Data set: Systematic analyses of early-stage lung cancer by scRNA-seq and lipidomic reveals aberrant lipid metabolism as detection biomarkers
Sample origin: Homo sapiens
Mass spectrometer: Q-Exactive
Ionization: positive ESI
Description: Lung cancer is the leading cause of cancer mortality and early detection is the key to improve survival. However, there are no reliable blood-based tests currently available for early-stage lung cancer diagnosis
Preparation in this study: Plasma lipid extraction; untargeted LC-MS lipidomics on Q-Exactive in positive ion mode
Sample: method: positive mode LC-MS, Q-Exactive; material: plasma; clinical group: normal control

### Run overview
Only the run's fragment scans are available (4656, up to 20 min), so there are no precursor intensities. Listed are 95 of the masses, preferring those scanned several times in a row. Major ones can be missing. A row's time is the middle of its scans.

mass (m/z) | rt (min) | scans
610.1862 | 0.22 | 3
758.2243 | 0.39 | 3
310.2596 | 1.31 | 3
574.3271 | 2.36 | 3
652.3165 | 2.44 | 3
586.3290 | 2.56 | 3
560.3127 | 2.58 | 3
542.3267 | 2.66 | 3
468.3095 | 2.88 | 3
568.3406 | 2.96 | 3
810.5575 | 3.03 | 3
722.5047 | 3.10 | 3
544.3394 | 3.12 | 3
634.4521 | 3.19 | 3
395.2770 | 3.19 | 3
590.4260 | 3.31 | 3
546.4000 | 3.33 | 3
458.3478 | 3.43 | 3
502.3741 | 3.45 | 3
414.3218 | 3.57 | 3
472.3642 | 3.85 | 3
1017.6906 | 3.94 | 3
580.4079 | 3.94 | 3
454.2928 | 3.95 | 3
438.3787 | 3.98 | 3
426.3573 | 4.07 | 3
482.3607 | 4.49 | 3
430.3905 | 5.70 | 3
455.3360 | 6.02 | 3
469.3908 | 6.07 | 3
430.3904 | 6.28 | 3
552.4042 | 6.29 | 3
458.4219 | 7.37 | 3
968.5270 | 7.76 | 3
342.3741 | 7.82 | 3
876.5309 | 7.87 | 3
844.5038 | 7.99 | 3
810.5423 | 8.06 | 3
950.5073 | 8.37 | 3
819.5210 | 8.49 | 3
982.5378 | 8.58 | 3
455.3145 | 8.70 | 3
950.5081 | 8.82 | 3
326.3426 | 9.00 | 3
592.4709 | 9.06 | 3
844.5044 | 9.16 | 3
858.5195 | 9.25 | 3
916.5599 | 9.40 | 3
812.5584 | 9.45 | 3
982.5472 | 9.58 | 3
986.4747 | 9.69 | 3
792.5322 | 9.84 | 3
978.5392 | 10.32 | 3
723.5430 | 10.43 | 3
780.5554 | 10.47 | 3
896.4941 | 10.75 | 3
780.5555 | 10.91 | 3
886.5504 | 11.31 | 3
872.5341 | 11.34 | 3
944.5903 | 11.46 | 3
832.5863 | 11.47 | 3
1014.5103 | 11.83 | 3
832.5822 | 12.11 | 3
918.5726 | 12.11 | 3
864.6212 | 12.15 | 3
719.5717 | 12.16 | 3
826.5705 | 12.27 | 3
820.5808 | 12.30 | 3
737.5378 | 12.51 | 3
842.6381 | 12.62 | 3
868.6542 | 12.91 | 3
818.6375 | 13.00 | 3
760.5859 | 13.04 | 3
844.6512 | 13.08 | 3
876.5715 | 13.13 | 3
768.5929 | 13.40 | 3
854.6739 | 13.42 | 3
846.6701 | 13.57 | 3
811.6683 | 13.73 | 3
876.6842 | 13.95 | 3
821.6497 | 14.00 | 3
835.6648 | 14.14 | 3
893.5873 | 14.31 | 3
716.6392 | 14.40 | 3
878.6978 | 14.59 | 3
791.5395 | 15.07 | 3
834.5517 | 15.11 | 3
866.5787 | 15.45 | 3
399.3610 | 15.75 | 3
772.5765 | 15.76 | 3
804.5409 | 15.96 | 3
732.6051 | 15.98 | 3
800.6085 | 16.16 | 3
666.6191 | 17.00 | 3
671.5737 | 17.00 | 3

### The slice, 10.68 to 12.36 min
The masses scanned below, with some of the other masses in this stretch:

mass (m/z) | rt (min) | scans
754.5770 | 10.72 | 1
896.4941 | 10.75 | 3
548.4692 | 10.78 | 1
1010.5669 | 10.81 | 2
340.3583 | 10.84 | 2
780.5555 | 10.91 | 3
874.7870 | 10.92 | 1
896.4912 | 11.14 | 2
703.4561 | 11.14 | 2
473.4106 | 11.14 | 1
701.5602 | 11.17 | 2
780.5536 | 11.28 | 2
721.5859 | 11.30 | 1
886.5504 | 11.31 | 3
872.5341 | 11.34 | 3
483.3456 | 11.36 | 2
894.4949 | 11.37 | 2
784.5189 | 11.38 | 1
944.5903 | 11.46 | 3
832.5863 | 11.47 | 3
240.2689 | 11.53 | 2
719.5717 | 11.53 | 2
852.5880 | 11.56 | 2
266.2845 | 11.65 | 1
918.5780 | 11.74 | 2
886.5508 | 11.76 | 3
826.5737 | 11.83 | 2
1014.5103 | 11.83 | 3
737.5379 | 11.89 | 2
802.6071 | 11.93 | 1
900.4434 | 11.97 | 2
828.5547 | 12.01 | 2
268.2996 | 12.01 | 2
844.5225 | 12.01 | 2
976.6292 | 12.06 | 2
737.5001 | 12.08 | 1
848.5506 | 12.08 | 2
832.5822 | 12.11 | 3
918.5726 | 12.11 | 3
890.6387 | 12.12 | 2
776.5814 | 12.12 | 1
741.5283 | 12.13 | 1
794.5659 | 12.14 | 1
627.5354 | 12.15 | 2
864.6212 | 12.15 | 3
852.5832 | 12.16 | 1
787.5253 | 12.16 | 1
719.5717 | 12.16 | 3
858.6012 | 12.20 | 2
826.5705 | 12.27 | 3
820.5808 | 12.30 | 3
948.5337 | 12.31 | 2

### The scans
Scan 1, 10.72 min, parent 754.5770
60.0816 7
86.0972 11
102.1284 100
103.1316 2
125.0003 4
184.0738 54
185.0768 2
Formula only (level 4): ion C43H81NO7P+; adduct uncertain.
Annotated peaks: 60.0816 C3H10N+; 86.0972 C5H12N+; 102.1284 C6H16N+; 184.0738 C5H15NO4P+

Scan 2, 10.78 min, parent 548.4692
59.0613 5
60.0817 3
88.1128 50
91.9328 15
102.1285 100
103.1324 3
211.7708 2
Low-mass fragments fit 102.1285 C6H16N+, 88.1128 C5H14N+. Formula candidates: C34H62NO4+, score 0.42.

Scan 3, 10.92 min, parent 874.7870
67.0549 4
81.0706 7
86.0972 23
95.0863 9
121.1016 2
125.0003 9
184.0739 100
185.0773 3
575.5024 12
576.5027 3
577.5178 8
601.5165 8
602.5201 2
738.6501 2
Low-mass fragments fit 95.0863 C7H11+, 86.0972 C5H12N+, 81.0706 C6H9+.

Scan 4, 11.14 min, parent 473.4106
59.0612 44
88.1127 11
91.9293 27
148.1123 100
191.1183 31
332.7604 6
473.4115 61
Formula candidates: C30H53N2O2+, score 0.75. The first would be C30H52N2O2 as [M+H]+. If C30H53N2O2+: peaks explained: 191.1183 C11H15N2O+, 148.1123 C10H14N+, 88.1127 C5H14N+, 59.0612 C2H7N2+.

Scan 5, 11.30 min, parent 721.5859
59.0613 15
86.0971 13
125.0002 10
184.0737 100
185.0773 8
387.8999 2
A weak lead: SM 34:0;O3, C39H81N2O7P, [M+H]+. A better scan would help confirm this.
Annotated peaks: 59.0613 C2H7N2+; 86.0971 C5H12N+; 184.0737 C5H15NO4P+

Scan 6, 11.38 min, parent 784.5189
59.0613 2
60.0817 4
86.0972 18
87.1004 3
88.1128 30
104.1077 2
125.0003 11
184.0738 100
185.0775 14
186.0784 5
Low-mass fragments fit 88.1128 C5H14N+, 86.0972 C5H12N+.

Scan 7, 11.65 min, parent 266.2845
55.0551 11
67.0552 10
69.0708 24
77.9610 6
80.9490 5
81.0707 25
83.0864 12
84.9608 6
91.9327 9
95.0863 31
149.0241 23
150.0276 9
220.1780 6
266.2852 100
Composition C18H36N+; not identified further.
Annotated peaks: 55.0551 C4H7+; 67.0552 C5H7+; 69.0708 C5H9+; 81.0707 C6H9+; 83.0864 C6H11+; 95.0863 C7H11+; 266.2852 C18H36N+ (precursor)

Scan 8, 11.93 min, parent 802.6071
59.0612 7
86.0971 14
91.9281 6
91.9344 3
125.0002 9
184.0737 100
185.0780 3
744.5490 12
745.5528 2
Low-mass fragments fit 86.0971 C5H12N+, 59.0612 C2H7N2+.

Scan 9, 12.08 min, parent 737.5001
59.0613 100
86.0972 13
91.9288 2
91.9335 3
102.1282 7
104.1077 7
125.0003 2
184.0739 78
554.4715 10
Low-mass fragments fit 104.1077 C5H14NO+, 102.1282 C6H16N+, 86.0972 C5H12N+, 59.0613 C2H7N2+.

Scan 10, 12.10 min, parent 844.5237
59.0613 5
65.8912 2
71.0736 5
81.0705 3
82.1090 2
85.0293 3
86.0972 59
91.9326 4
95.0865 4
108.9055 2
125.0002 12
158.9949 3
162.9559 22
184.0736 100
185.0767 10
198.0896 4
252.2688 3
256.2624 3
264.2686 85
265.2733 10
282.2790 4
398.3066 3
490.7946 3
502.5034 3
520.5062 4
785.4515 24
Likely the lipid PC 38:6 (C46H80NO8P, [M+K]+). Another ion of the same compound would help confirm this.
Annotated peaks: 86.0972 C5H12N+; 95.0865 C7H11+; 162.9559 C2H5KO4P+; 264.2686 C18H34N+; 785.4515 C43H71KO8P+ (loss of C3H9N)

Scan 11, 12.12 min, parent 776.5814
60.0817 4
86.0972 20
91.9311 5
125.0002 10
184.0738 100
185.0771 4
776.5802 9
C42H83NO9P+; most likely C42H82NO9P as [M+H]+. No structure assigned. Likely class: Glycerophospholipids.
Annotated peaks: 86.0972 C5H12N+; 125.0002 C2H6O4P+; 184.0738 C5H15NO4P+; 776.5802 C42H83NO9P+ (precursor)

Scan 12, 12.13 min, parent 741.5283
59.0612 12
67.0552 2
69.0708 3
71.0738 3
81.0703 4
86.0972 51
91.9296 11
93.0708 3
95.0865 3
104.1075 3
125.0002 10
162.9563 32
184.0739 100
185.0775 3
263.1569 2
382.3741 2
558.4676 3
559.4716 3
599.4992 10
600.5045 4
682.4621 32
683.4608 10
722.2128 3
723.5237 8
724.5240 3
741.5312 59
A weak lead: PE 36:4, C41H74NO8P, [M+H]+. What was isolated is the M+1 isotope of that ion.

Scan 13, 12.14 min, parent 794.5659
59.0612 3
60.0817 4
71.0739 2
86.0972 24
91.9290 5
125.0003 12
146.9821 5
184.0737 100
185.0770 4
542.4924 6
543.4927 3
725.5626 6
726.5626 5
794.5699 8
Tentative composition C45H81NO8P+.
Annotated peaks: 60.0817 C3H10N+; 86.0972 C5H12N+; 125.0003 C2H6O4P+; 184.0737 C5H15NO4P+; 794.5699 C45H81NO8P+ (precursor)

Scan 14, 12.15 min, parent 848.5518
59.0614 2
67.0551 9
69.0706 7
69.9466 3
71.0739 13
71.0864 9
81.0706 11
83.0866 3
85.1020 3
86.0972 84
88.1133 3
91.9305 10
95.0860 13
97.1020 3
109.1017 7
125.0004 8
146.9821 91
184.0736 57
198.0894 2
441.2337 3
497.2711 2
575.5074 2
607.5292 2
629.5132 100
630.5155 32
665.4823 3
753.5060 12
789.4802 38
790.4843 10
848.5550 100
Losses from the precursor: C3H9N to 789.4802. Low-mass fragments fit 109.1017 C8H13+, 95.0860 C7H11+, 86.0972 C5H12N+, 81.0706 C6H9+, 71.0864 C5H11+, 69.0706 C5H9+, 67.0551 C5H7+.

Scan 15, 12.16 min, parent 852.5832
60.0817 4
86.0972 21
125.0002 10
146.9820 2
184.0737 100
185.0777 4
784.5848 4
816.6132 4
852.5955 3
Tentative composition C47H83NO10P+. A better scan would help confirm this.
Annotated peaks: 86.0972 C5H12N+; 125.0002 C2H6O4P+; 184.0737 C5H15NO4P+

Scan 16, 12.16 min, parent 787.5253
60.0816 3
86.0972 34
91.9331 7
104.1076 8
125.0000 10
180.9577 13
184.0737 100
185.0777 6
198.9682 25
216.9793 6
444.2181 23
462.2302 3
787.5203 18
Low-mass fragments fit 104.1076 C5H14NO+, 86.0972 C5H12N+.

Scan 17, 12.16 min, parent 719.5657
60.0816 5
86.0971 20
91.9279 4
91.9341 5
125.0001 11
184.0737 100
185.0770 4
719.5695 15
C39H80N2O7P+; most likely C39H79N2O7P as [M+H]+. No structure assigned.
Annotated peaks: 60.0816 C3H10N+; 86.0971 C5H12N+; 184.0737 C5H15NO4P+; 719.5695 C39H80N2O7P+ (precursor)

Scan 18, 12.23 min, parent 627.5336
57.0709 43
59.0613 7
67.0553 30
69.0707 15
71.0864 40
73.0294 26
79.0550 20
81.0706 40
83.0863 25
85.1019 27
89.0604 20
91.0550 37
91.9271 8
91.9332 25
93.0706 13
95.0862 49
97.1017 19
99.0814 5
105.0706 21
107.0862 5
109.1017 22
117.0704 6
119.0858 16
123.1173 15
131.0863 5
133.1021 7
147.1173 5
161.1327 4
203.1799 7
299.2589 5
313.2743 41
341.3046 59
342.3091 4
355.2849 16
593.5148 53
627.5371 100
Low-mass fragments fit 133.1021 C10H13+, 131.0863 C10H11+, 123.1173 C9H15+, 117.0704 C9H9+, 109.1017 C8H13+, 107.0862 C8H11+, 105.0706 C8H9+, 97.1017 C7H13+, 95.0862 C7H11+, 93.0706 C7H9+, 91.0550 C7H7+, 89.0604 C4H9O2+, 85.1019 C6H13+, 83.0863 C6H11+, 81.0706 C6H9+, 79.0550 C6H7+, 73.0294 C3H5O2+, 71.0864 C5H11+, 69.0707 C5H9+, 67.0553 C5H7+, 59.0613 C2H7N2+, 57.0709 C4H9+.

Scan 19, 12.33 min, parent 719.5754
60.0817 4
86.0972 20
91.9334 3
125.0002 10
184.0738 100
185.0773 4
C39H80N2O7P+; most likely C39H79N2O7P as [M+H]+. No structure assigned.
Annotated peaks: 60.0817 C3H10N+; 86.0972 C5H12N+; 184.0738 C5H15NO4P+

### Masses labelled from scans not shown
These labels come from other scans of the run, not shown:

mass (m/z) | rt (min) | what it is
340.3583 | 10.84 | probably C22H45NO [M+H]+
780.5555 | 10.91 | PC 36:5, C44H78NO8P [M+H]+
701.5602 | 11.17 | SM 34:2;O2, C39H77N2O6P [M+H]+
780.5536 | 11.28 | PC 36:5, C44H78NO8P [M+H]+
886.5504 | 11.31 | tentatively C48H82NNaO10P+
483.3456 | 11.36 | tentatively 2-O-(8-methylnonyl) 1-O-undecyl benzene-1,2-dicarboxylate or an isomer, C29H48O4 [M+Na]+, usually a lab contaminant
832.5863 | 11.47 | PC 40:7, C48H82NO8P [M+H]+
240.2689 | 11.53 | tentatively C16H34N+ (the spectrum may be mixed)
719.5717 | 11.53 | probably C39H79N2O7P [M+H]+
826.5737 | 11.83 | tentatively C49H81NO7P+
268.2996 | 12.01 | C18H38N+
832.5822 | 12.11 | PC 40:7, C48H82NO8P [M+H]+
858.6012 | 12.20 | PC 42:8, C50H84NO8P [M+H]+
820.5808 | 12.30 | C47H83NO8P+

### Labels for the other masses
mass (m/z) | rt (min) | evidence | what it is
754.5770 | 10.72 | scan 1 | C43H81NO7P+
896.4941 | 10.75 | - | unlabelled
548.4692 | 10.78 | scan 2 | unlabelled
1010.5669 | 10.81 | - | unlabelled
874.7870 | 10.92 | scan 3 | unlabelled
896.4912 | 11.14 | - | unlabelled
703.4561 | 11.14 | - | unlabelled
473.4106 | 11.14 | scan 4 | unlabelled
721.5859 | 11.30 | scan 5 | tentatively SM 34:0;O3, C39H81N2O7P [M+H]+
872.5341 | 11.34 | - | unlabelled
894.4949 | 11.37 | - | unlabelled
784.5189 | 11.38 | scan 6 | unlabelled
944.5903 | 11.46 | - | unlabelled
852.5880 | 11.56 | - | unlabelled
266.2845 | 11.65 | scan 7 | C18H36N+
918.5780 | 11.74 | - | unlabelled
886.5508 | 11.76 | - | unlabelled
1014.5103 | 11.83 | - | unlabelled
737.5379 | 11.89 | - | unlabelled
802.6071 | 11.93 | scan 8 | unlabelled
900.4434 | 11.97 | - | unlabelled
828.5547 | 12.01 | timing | probably [M+Na]+ of the molecule that gives 844.5225 (likely PC 38:6)
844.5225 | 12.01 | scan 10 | likely PC 38:6, C46H80NO8P [M+K]+
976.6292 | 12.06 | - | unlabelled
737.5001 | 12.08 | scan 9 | unlabelled
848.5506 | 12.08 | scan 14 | unlabelled
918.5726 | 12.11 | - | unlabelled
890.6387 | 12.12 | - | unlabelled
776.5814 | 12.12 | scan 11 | probably C42H82NO9P [M+H]+
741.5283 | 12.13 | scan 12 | perhaps an isotope peak of C41H75NO8P+
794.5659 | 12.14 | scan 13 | tentatively C45H81NO8P+
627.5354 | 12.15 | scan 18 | unlabelled
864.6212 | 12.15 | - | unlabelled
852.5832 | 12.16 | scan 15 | tentatively C47H83NO10P+
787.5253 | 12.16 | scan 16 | unlabelled
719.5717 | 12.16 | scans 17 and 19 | probably C39H79N2O7P [M+H]+
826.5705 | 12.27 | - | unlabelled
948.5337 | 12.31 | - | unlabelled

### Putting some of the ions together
- At 12.01 min, 2 masses probably come from one molecule, likely PC 38:6 (C46H80NO8P): 844.5225 [M+K]+ and 828.5547 [M+Na]+.